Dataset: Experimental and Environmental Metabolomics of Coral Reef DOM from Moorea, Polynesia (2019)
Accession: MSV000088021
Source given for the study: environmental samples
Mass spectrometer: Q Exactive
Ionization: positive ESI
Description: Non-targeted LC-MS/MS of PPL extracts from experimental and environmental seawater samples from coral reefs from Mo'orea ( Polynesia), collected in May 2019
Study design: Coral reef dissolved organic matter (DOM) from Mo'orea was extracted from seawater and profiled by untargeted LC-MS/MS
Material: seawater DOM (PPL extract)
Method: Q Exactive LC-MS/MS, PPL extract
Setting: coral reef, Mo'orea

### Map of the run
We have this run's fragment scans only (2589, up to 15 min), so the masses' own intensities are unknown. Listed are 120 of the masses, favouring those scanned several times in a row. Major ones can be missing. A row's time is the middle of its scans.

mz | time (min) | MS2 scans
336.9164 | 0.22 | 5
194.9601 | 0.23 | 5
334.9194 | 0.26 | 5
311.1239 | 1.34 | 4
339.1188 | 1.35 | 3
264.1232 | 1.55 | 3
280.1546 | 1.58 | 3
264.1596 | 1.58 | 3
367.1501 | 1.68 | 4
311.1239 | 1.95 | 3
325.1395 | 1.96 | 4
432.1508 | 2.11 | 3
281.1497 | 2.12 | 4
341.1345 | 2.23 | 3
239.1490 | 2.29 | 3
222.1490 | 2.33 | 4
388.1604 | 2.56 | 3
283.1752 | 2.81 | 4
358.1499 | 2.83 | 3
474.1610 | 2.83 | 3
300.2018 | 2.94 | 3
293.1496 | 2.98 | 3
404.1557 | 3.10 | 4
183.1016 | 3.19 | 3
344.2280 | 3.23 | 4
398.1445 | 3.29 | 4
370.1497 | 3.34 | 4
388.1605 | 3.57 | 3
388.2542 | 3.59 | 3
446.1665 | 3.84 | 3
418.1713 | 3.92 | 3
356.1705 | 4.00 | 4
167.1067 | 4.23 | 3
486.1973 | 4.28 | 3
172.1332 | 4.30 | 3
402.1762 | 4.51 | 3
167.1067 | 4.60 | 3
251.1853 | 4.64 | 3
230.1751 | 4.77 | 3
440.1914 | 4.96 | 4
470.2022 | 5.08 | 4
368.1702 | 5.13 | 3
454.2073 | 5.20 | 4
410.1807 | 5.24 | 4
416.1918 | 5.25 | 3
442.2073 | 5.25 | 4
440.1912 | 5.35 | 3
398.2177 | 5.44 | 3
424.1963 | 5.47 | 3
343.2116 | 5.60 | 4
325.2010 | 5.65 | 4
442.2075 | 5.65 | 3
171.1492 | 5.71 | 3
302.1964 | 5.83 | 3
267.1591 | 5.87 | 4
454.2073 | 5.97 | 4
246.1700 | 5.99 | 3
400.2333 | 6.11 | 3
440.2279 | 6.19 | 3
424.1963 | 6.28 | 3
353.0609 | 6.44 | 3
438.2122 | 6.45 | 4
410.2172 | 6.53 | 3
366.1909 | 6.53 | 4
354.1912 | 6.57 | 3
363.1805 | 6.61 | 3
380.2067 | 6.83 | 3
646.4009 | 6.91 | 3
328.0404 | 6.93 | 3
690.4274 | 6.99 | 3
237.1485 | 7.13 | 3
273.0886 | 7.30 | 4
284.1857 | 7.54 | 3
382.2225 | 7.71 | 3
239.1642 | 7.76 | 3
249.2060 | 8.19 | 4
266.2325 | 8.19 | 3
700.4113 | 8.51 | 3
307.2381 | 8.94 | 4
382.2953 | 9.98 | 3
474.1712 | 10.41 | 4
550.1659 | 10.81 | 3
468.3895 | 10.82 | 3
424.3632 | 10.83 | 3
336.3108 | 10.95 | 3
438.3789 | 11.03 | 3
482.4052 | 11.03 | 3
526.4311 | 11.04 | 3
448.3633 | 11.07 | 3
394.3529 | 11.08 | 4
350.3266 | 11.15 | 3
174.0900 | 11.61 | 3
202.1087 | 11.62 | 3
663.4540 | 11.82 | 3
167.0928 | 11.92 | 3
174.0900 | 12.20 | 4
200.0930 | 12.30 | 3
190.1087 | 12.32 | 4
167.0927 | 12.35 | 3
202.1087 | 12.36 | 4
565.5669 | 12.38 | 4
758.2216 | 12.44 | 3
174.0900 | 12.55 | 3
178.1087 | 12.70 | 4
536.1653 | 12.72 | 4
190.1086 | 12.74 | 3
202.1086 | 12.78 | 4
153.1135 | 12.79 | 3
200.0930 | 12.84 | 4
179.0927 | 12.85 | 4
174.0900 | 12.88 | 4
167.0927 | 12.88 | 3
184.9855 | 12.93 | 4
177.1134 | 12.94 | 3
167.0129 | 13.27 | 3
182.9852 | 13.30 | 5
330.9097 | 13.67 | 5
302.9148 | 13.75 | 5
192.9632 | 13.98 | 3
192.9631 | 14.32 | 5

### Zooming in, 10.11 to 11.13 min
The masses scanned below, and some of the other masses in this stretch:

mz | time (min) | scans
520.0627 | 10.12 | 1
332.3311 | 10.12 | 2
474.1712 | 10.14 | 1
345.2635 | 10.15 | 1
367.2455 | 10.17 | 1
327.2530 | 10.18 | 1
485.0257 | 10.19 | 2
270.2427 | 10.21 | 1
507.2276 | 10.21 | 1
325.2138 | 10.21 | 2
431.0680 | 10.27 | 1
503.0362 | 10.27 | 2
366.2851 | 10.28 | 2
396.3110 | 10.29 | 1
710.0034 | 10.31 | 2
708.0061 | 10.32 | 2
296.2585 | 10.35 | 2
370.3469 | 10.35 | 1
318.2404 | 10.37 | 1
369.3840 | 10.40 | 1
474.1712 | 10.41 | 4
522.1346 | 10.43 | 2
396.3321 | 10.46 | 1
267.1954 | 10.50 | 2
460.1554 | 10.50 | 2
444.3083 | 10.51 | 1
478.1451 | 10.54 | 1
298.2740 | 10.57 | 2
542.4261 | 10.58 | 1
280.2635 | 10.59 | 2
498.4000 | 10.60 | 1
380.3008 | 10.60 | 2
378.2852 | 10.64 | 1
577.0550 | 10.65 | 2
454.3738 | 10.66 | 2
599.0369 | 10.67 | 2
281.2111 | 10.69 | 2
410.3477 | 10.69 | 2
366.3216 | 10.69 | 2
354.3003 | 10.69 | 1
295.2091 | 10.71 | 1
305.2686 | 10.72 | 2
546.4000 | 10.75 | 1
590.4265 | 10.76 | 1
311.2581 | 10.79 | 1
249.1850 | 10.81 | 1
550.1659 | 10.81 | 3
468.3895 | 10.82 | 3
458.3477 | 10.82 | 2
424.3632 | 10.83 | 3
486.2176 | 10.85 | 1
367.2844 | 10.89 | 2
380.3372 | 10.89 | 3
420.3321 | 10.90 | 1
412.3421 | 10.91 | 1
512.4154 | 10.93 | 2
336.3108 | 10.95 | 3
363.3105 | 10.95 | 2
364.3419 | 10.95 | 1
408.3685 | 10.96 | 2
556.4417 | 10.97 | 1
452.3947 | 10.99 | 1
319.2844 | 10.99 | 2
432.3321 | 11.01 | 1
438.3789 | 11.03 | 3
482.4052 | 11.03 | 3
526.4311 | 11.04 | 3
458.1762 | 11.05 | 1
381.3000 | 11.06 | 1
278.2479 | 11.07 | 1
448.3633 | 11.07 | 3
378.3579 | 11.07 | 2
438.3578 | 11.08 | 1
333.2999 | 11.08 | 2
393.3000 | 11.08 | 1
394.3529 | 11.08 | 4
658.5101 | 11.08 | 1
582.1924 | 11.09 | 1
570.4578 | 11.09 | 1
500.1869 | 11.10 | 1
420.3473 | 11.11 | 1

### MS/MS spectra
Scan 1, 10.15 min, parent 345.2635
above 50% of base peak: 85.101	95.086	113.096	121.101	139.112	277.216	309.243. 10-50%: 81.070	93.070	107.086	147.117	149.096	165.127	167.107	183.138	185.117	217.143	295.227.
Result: A weak lead: FA 18:1;O3 methyl ester, C19H36O5, [M+H]+.
Annotated peaks:
  81.070 = C6H9+
  85.101 = C6H13+
  93.070 = C7H9+
  95.086 = C7H11+
  107.086 = C8H11+
  113.096 = C7H13O+
  121.101 = C9H13+
  139.112 = C9H15O+
  147.117 = C11H15+
  149.096 = C10H13O+
  165.127 = C11H17O+
  167.107 = C10H15O2+
  183.138 = C11H19O2+
  185.117 = C10H17O3+
  217.143 = C11H21O4+
  277.216 = C18H29O2+
  295.227 = C18H31O3+
  309.243 = C19H33O3+ (loss of 2 H2O)

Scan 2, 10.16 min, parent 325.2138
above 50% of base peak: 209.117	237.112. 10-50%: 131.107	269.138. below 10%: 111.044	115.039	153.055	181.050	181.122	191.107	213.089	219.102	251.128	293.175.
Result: Best ion formula, uncertain: C15H34O5P+. This scan alone may not settle the call. Some main peaks are unassigned, so the spectrum may be mixed.

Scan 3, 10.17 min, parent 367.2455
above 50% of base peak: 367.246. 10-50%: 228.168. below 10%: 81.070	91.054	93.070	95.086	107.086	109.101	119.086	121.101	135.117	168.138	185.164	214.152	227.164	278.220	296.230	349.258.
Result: Appears at about the same time as scan 1, and the two masses fit one molecule, C19H36O5, as [M+H]+ there and [M+Na]+ here. So this ion is probably C19H36NaO5+.
Annotated peaks:
  81.070 = C6H9+
  91.054 = C7H7+
  93.070 = C7H9+
  95.086 = C7H11+
  107.086 = C8H11+
  109.101 = C8H13+
  119.086 = C9H11+
  121.101 = C9H13+
  135.117 = C10H15+
  227.164 = C13H23O3+
  367.246 = C19H36NaO5+ (precursor)

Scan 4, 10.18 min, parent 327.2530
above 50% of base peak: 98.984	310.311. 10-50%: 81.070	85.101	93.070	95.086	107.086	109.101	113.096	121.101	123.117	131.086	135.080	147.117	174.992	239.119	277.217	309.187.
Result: C19H35O4+; most likely C19H34O4 as [M+H]+. No structure assigned.
Annotated peaks:
  81.070 = C6H9+
  85.101 = C6H13+
  93.070 = C7H9+
  95.086 = C7H11+
  107.086 = C8H11+
  109.101 = C8H13+
  113.096 = C7H13O+
  121.101 = C9H13+
  123.117 = C9H15+
  131.086 = C10H11+
  135.080 = C9H11O+
  147.117 = C11H15+
  277.217 = C18H29O2+

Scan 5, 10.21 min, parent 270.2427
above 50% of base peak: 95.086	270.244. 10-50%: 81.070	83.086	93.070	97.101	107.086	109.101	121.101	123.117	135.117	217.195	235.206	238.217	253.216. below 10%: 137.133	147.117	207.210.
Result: Ion formula C16H32NO2+; adduct and structure open.
Annotated peaks:
  81.070 = C6H9+
  83.086 = C6H11+
  93.070 = C7H9+
  95.086 = C7H11+
  97.101 = C7H13+
  107.086 = C8H11+
  109.101 = C8H13+
  121.101 = C9H13+
  123.117 = C9H15+
  135.117 = C10H15+
  137.133 = C10H17+
  147.117 = C11H15+
  207.210 = C15H27+ (loss of CH5NO2)
  217.195 = C16H25+ (loss of 2 H2O + NH3)
  235.206 = C16H27O+ (loss of H2O + NH3)
  238.217 = C15H28NO+ (loss of CH4O)
  253.216 = C16H29O2+ (loss of NH3)
  270.244 = C16H32NO2+ (precursor)

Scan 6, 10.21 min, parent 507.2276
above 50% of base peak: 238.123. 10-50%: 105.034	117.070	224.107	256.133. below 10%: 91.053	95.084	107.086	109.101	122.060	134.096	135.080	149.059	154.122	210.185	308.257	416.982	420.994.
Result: C32H31N2O4+; most likely C32H30N2O4 as [M+H]+. No structure assigned.
Ranked candidates for C32H30N2O4 [M+H]+:
  Asperphenamate, O=C(NC(COC(=O)C(Cc1ccccc1)NC(=O)c1ccccc1)Cc1ccccc1)c1ccccc1: 16%
  none of these: 84%
Annotated peaks:
  105.034 = C7H5O+
  107.086 = C8H11+
  117.070 = C9H9+
  122.060 = C7H8NO+
  134.096 = C9H12N+
  135.080 = C9H11O+
  154.122 = C9H16NO+
  224.107 = C15H14NO+
  238.123 = C16H16NO+
  256.133 = C16H18NO2+

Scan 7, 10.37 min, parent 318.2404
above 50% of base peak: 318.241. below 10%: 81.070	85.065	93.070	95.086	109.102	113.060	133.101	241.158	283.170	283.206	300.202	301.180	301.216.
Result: Ion formula C18H33NNaO2+; adduct and structure open. This ion alone may not settle the call.
Annotated peaks:
  81.070 = C6H9+
  85.065 = C5H9O+
  93.070 = C7H9+
  95.086 = C7H11+
  109.102 = C8H13+
  113.060 = C6H9O2+
  133.101 = C10H13+
  318.241 = C18H33NNaO2+ (precursor)

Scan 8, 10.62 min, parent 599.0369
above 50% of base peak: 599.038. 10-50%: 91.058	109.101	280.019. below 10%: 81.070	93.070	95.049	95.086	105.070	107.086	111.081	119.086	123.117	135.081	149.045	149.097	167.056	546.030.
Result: Small ions: 149.045 C5H9O5+, 135.081 C9H11O+, 123.117 C9H15+, 119.086 C9H11+, 111.081 C7H11O+, 109.101 C8H13+, 107.086 C8H11+, 105.070 C8H9+, 95.086 C7H11+, 95.049 C6H7O+, 93.070 C7H9+, 81.070 C6H9+. No formula scored well. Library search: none.

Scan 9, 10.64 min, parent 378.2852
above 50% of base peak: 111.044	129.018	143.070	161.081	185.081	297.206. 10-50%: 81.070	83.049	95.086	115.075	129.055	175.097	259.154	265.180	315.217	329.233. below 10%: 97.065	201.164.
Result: C19H40NO6+; most likely C19H36O6 as [M+NH4]+. No structure assigned.
Annotated peaks:
  81.070 = C6H9+
  83.049 = C5H7O+
  95.086 = C7H11+
  97.065 = C6H9O+
  111.044 = C6H7O2+
  115.075 = C6H11O2+
  129.018 = C5H5O4+
  129.055 = C6H9O3+
  143.070 = C7H11O3+
  161.081 = C7H13O4+
  175.097 = C8H15O4+
  185.081 = C9H13O4+
  201.164 = C15H21+
  265.180 = C16H25O3+
  297.206 = C17H29O4+
  315.217 = C17H31O5+
  329.233 = C18H33O5+

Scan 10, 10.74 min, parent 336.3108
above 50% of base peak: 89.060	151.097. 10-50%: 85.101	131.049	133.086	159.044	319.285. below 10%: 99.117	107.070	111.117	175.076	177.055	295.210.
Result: Likely Triethylene Glycol Monododecyl Ether, CCCCCCCCCCCCOCCOCCOCCO or a close isomer (C18H38O4, [M+NH4]+). Class: Organooxygen compounds.
Annotated peaks:
  85.101 = C6H13+
  107.070 = C4H11O3+
  151.097 = C6H15O4+
  319.285 = C18H39O4+ (loss of NH3)

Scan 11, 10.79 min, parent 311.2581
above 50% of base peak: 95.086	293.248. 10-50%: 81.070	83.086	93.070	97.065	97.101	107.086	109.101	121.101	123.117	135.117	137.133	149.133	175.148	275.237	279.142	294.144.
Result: Ion formula C19H35O3+; adduct and structure open.
Annotated peaks:
  81.070 = C6H9+
  83.086 = C6H11+
  93.070 = C7H9+
  95.086 = C7H11+
  97.065 = C6H9O+
  97.101 = C7H13+
  107.086 = C8H11+
  109.101 = C8H13+
  121.101 = C9H13+
  123.117 = C9H15+
  135.117 = C10H15+
  137.133 = C10H17+
  149.133 = C11H17+
  275.237 = C19H31O+ (loss of 2 H2O)
  293.248 = C19H33O2+ (loss of H2O)

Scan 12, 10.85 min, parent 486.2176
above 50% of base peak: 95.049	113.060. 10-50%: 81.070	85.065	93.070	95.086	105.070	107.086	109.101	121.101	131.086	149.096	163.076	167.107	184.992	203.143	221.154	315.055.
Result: Tentative formulas, best first: C19H36NO13+, score 0.67; C32H28N3O2+, score 0.24. If right, neutral C19H32O13, [M+NH4]+. If C19H36NO13+: peaks explained: 221.154 C14H21O2+, 203.143 C14H19O+, 167.107 C10H15O2+, 163.076 C10H11O2+, 149.096 C10H13O+, 131.086 C10H11+, 121.101 C9H13+, 113.060 C6H9O2+, 109.101 C8H13+, 107.086 C8H11+, 105.070 C8H9+, 95.086 C7H11+, 95.049 C6H7O+, 93.070 C7H9+, 85.065 C5H9O+, 81.070 C6H9+. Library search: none.

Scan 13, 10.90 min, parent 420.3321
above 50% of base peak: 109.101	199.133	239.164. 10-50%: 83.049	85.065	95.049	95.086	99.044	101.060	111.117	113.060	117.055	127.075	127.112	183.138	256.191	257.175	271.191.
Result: [M+NH4]+ of C22H42O6; a weak lead is Bis(2-butoxyethyl) decanedioate, CCCCOCCOC(=O)CCCCCCCCC(=O)OCCOCCCC or something close to it. This scan alone may not settle the call.
Annotated peaks:
  83.049 = C5H7O+
  85.065 = C5H9O+
  95.049 = C6H7O+
  95.086 = C7H11+
  99.044 = C5H7O2+
  101.060 = C5H9O2+
  109.101 = C8H13+
  111.117 = C8H15+
  113.060 = C6H9O2+
  117.055 = C5H9O3+
  127.075 = C7H11O2+
  127.112 = C8H15O+
  183.138 = C11H19O2+
  199.133 = C11H19O3+

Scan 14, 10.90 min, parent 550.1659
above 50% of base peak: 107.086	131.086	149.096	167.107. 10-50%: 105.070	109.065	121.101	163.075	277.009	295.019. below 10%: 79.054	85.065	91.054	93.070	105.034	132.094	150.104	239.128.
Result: Small ions: 167.107 C10H15O2+, 149.096 C10H13O+, 131.086 C10H11+, 121.101 C9H13+, 109.065 C7H9O+, 107.086 C8H11+, 105.070 C8H9+, 93.070 C7H9+, 91.054 C7H7+, 85.065 C5H9O+, 79.054 C6H7+. Tentative formulas, best first: C20H34NNaO13P+, score 0.23. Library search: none.

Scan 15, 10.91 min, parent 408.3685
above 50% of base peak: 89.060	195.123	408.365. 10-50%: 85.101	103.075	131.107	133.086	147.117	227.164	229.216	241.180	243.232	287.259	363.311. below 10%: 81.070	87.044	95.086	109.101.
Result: Losses from the precursor: C2H7N to 363.311. Small ions: 147.117 C11H15+, 133.086 C6H13O3+, 131.107 C7H15O2+, 109.101 C8H13+, 103.075 C5H11O2+, 95.086 C7H11+, 89.060 C4H9O2+, 87.044 C4H7O2+, 85.101 C6H13+, 81.070 C6H9+. Commonly read as 133.086 (polyethylene glycol unit), 89.060 (polyethylene glycol unit), though other structures fit. No formula scored well. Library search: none.

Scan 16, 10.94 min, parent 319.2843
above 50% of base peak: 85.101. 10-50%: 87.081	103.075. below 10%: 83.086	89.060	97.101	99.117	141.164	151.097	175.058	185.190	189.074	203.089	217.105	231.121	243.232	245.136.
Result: Comes out with scan 10, and the two masses fit one molecule, C18H38O4, as [M+NH4]+ there and [M+H]+ here. [M+H]+ of C18H38O4; a weak lead is Triethylene Glycol Monododecyl Ether, CCCCCCCCCCCCOCCOCCOCCO or something close to it. Class: Organooxygen compounds.
Annotated peaks:
  83.086 = C6H11+
  85.101 = C6H13+
  87.081 = C5H11O+
  99.117 = C7H15+
  103.075 = C5H11O2+
  141.164 = C10H21+
  243.232 = C15H31O2+ (loss of C3H8O2)

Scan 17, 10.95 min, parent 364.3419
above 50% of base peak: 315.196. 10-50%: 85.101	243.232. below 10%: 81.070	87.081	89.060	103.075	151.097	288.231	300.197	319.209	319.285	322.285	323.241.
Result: Best ion formula, uncertain: C20H46NO4+. This scan alone may not settle the call. Some main peaks are unassigned, so the spectrum may be mixed.

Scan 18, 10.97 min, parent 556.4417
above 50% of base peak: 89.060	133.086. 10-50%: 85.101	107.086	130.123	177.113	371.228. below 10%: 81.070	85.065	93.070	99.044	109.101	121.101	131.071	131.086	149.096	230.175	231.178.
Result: C28H62NO9+; most likely C28H58O9 as [M+NH4]+. No structure assigned.
Ranked candidates for C28H58O9 [M+NH4]+:
  Octaethylene glycol monododecyl ether, CCCCCCCCCCCCOCCOCCOCCOCCOCCOCCOCCOCCO: 50%
  none of these: 50%
Annotated peaks:
  81.070 = C6H9+
  85.065 = C5H9O+
  85.101 = C6H13+
  89.060 = C4H9O2+
  93.070 = C7H9+
  99.044 = C5H7O2+
  107.086 = C8H11+
  109.101 = C8H13+
  121.101 = C9H13+
  131.071 = C6H11O3+
  131.086 = C10H11+
  133.086 = C6H13O3+
  149.096 = C10H13O+
  177.113 = C8H17O4+
  230.175 = C12H24NO3+
  371.228 = C16H35O9+

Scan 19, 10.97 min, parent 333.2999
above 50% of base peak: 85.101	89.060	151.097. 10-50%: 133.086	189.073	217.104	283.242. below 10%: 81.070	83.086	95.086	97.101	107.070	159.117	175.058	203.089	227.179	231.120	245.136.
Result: Ion formula C19H41O4+; adduct and structure open. Class: Organooxygen compounds. Possibly formed in the source.
Annotated peaks:
  81.070 = C6H9+
  83.086 = C6H11+
  85.101 = C6H13+
  95.086 = C7H11+
  97.101 = C7H13+
  107.070 = C4H11O3+
  151.097 = C6H15O4+

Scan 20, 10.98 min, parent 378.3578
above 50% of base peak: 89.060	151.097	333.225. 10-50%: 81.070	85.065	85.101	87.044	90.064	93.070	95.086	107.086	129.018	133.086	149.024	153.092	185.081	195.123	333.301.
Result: [M+NH4]+ of C21H44O4; a weak lead is 2-[2-(2-pentadecoxyethoxy)ethoxy]ethanol, CCCCCCCCCCCCCCCOCCOCCOCCO or something close to it.
Ranked candidates for C21H44O4 [M+NH4]+:
  2-[2-(2-pentadecoxyethoxy)ethoxy]ethanol, CCCCCCCCCCCCCCCOCCOCCOCCO: 22%
  none of these: 78%
Annotated peaks:
  81.070 = C6H9+
  85.065 = C5H9O+
  85.101 = C6H13+
  87.044 = C4H7O2+
  93.070 = C7H9+
  95.086 = C7H11+
  107.086 = C8H11+
  151.097 = C6H15O4+
  333.301 = C19H41O4+ (loss of C2H7N)

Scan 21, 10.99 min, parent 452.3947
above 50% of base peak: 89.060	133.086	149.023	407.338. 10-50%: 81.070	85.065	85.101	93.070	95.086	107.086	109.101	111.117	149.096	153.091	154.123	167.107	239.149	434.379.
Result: Best ion formula, uncertain: C24H54NO6+.
Annotated peaks:
  81.070 = C6H9+
  85.065 = C5H9O+
  85.101 = C6H13+
  93.070 = C7H9+
  95.086 = C7H11+
  107.086 = C8H11+
  109.101 = C8H13+
  111.117 = C8H15+
  149.096 = C10H13O+
  153.091 = C9H13O2+
  154.123 = C9H16NO+
  167.107 = C10H15O2+
  239.149 = C10H23O6+
  407.338 = C22H47O6+ (loss of C2H7N)

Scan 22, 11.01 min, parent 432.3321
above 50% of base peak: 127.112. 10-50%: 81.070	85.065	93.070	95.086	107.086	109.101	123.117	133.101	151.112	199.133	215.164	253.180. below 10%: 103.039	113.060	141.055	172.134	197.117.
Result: Best ion formula, uncertain: C23H46NO6+.
Annotated peaks:
  81.070 = C6H9+
  85.065 = C5H9O+
  93.070 = C7H9+
  95.086 = C7H11+
  103.039 = C4H7O3+
  107.086 = C8H11+
  109.101 = C8H13+
  113.060 = C6H9O2+
  123.117 = C9H15+
  127.112 = C8H15O+
  133.101 = C10H13+
  141.055 = C7H9O3+
  151.112 = C10H15O+
  172.134 = C9H18NO2+
  197.117 = C11H17O3+
  199.133 = C11H19O3+
  215.164 = C12H23O3+

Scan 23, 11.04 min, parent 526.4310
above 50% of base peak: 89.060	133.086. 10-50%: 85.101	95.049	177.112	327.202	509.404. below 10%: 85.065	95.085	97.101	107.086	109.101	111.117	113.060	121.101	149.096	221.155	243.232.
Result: C27H60NO8+; most likely C27H56O8 as [M+NH4]+. No structure assigned. Class: Organooxygen compounds.
Annotated peaks:
  85.065 = C5H9O+
  85.101 = C6H13+
  95.049 = C6H7O+
  95.085 = C7H11+
  97.101 = C7H13+
  107.086 = C8H11+
  109.101 = C8H13+
  111.117 = C8H15+
  113.060 = C6H9O2+
  121.101 = C9H13+
  149.096 = C10H13O+
  243.232 = C15H31O2+
  327.202 = C14H31O8+
  509.404 = C27H57O8+ (loss of NH3)

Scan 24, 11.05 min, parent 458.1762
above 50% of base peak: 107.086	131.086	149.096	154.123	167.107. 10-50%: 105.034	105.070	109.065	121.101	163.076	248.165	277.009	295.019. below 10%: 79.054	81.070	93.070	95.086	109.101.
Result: Small ions: 167.107 C10H15O2+, 154.123 C9H16NO+, 149.096 C10H13O+, 131.086 C10H11+, 121.101 C9H13+, 109.101 C8H13+, 109.065 C7H9O+, 107.086 C8H11+, 105.070 C8H9+, 95.086 C7H11+, 93.070 C7H9+, 81.070 C6H9+, 79.054 C6H7+. Tentative formulas, best first: C28H25FNO4+, score 0.21; C31H24NO3+, score 0.18. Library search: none.

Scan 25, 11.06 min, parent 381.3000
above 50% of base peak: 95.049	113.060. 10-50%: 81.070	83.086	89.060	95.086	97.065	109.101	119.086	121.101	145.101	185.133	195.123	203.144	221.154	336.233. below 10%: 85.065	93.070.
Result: Best ion formula, uncertain: C23H41O4+.
Annotated peaks:
  81.070 = C6H9+
  83.086 = C6H11+
  85.065 = C5H9O+
  93.070 = C7H9+
  95.049 = C6H7O+
  95.086 = C7H11+
  97.065 = C6H9O+
  109.101 = C8H13+
  113.060 = C6H9O2+
  119.086 = C9H11+
  121.101 = C9H13+
  145.101 = C11H13+
  185.133 = C14H17+
  203.144 = C14H19O+
  221.154 = C14H21O2+

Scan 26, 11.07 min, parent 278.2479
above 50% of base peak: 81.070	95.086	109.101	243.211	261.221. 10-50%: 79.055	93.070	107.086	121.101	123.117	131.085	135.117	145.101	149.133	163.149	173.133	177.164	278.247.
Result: Ion formula C18H32NO+; adduct and structure open.
Annotated peaks:
  79.055 = C6H7+
  81.070 = C6H9+
  93.070 = C7H9+
  95.086 = C7H11+
  107.086 = C8H11+
  109.101 = C8H13+
  121.101 = C9H13+
  123.117 = C9H15+
  131.085 = C10H11+
  135.117 = C10H15+
  145.101 = C11H13+
  149.133 = C11H17+
  163.149 = C12H19+
  177.164 = C13H21+
  243.211 = C18H27+ (loss of H2O + NH3)
  261.221 = C18H29O+ (loss of NH3)
  278.247 = C18H32NO+ (precursor)

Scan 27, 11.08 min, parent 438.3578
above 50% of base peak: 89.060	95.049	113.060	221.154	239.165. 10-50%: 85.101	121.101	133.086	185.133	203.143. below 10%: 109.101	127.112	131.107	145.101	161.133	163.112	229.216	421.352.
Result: Best ion formula, uncertain: C26H48NO4+.
Annotated peaks:
  85.101 = C6H13+
  95.049 = C6H7O+
  109.101 = C8H13+
  113.060 = C6H9O2+
  121.101 = C9H13+
  127.112 = C8H15O+
  131.107 = C7H15O2+
  145.101 = C11H13+
  161.133 = C12H17+
  163.112 = C11H15O+
  185.133 = C14H17+
  203.143 = C14H19O+
  221.154 = C14H21O2+
  229.216 = C14H29O2+
  239.165 = C14H23O3+

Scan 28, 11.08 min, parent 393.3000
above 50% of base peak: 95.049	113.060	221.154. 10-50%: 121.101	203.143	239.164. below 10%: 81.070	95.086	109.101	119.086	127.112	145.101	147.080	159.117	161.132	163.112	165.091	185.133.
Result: Ion formula C24H41O4+; adduct and structure open.
Annotated peaks:
  81.070 = C6H9+
  95.049 = C6H7O+
  109.101 = C8H13+
  113.060 = C6H9O2+
  119.086 = C9H11+
  121.101 = C9H13+
  145.101 = C11H13+
  159.117 = C12H15+
  161.132 = C12H17+
  163.112 = C11H15O+
  185.133 = C14H17+
  203.143 = C14H19O+
  221.154 = C14H21O2+
  239.164 = C14H23O3+

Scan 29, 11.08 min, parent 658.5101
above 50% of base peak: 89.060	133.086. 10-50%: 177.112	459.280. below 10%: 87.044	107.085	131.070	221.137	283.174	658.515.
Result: C33H72NO11+; most likely C33H68O11 as [M+NH4]+. No structure assigned. Class: Organooxygen compounds.
Ranked candidates for C33H68O11 [M+NH4]+:
  C13-Alcohol-10-ethoxylate, CCCCCCCCCCCCCOCCOCCOCCOCCOCCOCCOCCOCCOCCOCCO: 23%
  CCCCCCCCCCCC(C)OCCOCCOCCOCCOCCOCCOCCOCCOCCOCCO: 20%
  CC(C)CCCCCCCCCCOCCOCCOCCOCCOCCOCCOCCOCCOCCOCCO: 5%
  none of these: 52%
Annotated peaks:
  87.044 = C4H7O2+
  89.060 = C4H9O2+
  133.086 = C6H13O3+
  177.112 = C8H17O4+
  459.280 = C20H43O11+
  658.515 = C33H72NO11+ (precursor)

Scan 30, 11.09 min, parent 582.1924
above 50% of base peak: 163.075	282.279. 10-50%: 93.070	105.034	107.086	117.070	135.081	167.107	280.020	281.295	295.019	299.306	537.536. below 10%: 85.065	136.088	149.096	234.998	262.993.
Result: Small ions: 167.107 C10H15O2+, 135.081 C9H11O+, 117.070 C9H9+, 107.086 C8H11+, 93.070 C7H9+, 85.065 C5H9O+. No formula scored well. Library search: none.

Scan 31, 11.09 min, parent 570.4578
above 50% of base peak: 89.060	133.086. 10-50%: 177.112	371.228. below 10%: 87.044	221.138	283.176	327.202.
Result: C29H64NO9+; most likely C29H60O9 as [M+NH4]+. No structure assigned. Class: Organooxygen compounds.
Ranked candidates for C29H60O9 [M+NH4]+:
  CCCCCCCCCCCC(C)OCCOCCOCCOCCOCCOCCOCCOCCO: 26%
  CCCCCCCCCCCCCOCCOCCOCCOCCOCCOCCOCCOCCO: 14%
  CCCCCCCCCCC(CC)OCCOCCOCCOCCOCCOCCOCCOCCO (in silico): 4%
  CCCCCCC(CCCCCC)OCCOCCOCCOCCOCCOCCOCCOCCO (in silico): 3%
  none of these: 53%
Annotated peaks:
  87.044 = C4H7O2+
  89.060 = C4H9O2+
  133.086 = C6H13O3+
  177.112 = C8H17O4+
  371.228 = C16H35O9+

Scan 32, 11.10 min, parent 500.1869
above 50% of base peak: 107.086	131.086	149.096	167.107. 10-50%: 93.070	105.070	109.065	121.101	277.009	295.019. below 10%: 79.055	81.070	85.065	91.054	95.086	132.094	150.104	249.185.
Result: Small ions: 167.107 C10H15O2+, 149.096 C10H13O+, 131.086 C10H11+, 121.101 C9H13+, 109.065 C7H9O+, 107.086 C8H11+, 105.070 C8H9+, 95.086 C7H11+, 93.070 C7H9+, 91.054 C7H7+, 85.065 C5H9O+, 81.070 C6H9+, 79.055 C6H7+. Tentative formulas, best first: C21H30N3O11+, score 0.17. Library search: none.

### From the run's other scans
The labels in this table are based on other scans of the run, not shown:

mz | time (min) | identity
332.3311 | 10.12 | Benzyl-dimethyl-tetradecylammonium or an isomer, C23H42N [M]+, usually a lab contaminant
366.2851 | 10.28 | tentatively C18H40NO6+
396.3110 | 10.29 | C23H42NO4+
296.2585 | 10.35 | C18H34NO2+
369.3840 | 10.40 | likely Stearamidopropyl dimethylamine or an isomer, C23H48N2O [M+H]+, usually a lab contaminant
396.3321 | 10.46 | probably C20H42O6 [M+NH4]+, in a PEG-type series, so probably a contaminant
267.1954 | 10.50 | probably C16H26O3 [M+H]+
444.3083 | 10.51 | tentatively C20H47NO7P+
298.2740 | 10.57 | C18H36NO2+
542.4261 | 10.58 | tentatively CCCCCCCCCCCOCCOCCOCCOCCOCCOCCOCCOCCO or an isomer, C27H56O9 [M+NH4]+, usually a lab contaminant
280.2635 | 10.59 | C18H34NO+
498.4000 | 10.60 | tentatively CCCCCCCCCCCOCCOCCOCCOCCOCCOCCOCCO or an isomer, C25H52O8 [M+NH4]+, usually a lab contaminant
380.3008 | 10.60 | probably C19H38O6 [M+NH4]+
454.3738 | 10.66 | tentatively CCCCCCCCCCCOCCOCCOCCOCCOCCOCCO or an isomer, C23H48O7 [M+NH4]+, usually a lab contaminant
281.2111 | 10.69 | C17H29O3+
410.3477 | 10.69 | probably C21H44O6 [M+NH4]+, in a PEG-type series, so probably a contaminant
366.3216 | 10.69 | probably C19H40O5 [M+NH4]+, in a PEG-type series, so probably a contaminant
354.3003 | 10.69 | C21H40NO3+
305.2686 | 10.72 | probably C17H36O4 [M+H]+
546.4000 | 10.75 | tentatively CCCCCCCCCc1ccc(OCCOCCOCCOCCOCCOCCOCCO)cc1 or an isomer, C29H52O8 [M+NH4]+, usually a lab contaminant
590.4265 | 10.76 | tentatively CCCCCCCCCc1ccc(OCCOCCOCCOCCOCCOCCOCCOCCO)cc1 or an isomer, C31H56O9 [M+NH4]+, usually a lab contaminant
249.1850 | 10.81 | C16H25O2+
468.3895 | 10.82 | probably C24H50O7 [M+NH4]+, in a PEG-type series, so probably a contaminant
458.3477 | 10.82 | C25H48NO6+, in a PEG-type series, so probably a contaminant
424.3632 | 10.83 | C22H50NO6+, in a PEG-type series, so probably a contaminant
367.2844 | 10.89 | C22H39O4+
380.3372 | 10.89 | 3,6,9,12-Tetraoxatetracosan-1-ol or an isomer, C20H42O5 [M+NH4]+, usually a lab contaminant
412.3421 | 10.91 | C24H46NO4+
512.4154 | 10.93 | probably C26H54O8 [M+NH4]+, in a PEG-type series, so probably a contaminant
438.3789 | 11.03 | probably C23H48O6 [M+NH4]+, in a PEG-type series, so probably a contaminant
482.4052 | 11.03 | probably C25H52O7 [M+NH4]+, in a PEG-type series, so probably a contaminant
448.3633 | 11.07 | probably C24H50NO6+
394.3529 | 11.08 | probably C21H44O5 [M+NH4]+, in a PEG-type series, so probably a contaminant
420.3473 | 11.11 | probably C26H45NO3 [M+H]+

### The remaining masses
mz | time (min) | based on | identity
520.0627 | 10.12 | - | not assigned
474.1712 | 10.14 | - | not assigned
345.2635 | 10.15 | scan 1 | tentatively FA 18:1;O3 methyl ester, C19H36O5 [M+H]+
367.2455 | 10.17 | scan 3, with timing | probably [M+Na]+ of the molecule that gives 345.2635 (tentatively FA 18:1;O3 methyl ester)
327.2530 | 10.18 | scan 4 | probably C19H34O4 [M+H]+
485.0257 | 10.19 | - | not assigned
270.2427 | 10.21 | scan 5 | C16H32NO2+
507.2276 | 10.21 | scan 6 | probably C32H30N2O4 [M+H]+
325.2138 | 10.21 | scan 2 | tentatively C15H34O5P+ (the spectrum may be mixed)
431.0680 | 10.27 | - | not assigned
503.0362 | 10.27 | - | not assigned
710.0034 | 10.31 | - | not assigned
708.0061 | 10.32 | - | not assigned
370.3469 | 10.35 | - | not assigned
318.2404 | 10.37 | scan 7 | probably C18H33NNaO2+
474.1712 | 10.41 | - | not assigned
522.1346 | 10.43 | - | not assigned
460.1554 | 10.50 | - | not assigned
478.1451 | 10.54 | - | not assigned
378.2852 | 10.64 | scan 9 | probably C19H36O6 [M+NH4]+
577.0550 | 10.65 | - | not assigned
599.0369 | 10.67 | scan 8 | not assigned
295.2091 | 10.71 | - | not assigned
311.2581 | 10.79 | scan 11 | C19H35O3+
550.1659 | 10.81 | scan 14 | not assigned
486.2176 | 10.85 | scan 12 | not assigned
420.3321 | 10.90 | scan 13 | tentatively Bis(2-butoxyethyl) decanedioate or an isomer, C22H42O6 [M+NH4]+, usually a lab contaminant
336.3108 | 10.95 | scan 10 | likely Triethylene Glycol Monododecyl Ether or an isomer, C18H38O4 [M+NH4]+, usually a lab contaminant
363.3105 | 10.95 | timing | probably [M+H]+ of the molecule that gives 380.3372 (3,6,9,12-Tetraoxatetracosan-1-ol or an isomer), usually a lab contaminant
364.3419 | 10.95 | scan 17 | tentatively C20H46NO4+ (the spectrum may be mixed), in a PEG-type series, so probably a contaminant
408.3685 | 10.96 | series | probably a PEG-type polymer or detergent, one of a series 44.026 Da apart in neutral mass
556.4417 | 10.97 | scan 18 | probably C28H58O9 [M+NH4]+, in a PEG-type series, so probably a contaminant
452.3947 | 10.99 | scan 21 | tentatively C24H54NO6+, in a PEG-type series, so probably a contaminant
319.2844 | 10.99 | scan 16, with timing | probably [M+H]+ of the molecule that gives 336.3108 (likely Triethylene Glycol Monododecyl Ether or an isomer), usually a lab contaminant
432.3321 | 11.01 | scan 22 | tentatively C23H46NO6+
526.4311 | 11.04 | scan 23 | probably C27H56O8 [M+NH4]+, in a PEG-type series, so probably a contaminant
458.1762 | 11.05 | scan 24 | not assigned
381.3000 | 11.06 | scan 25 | tentatively C23H41O4+
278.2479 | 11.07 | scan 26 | C18H32NO+
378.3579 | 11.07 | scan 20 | tentatively 2-[2-(2-pentadecoxyethoxy)ethoxy]ethanol or an isomer, C21H44O4 [M+NH4]+, usually a lab contaminant
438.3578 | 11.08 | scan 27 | tentatively C26H48NO4+
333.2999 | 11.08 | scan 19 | C19H41O4+
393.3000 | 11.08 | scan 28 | C24H41O4+
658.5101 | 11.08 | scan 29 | probably C33H68O11 [M+NH4]+
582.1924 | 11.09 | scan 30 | not assigned
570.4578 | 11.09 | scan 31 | probably C29H60O9 [M+NH4]+, in a PEG-type series, so probably a contaminant
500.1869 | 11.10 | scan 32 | not assigned

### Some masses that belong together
- At 10.15 min, 2 masses probably come from one molecule, tentatively FA 18:1;O3 methyl ester (C19H36O5): 345.2635 [M+H]+ and 367.2455 [M+Na]+.
- At 10.89 min, 2 masses probably come from one molecule, 3,6,9,12-Tetraoxatetracosan-1-ol or an isomer (C20H42O5), usually a lab contaminant: 380.3372 [M+NH4]+ and 363.3105 [M+H]+.
- At 10.95 min, 2 masses probably come from one molecule, likely Triethylene Glycol Monododecyl Ether or an isomer (C18H38O4), usually a lab contaminant: 336.3108 [M+NH4]+ and 319.2844 [M+H]+.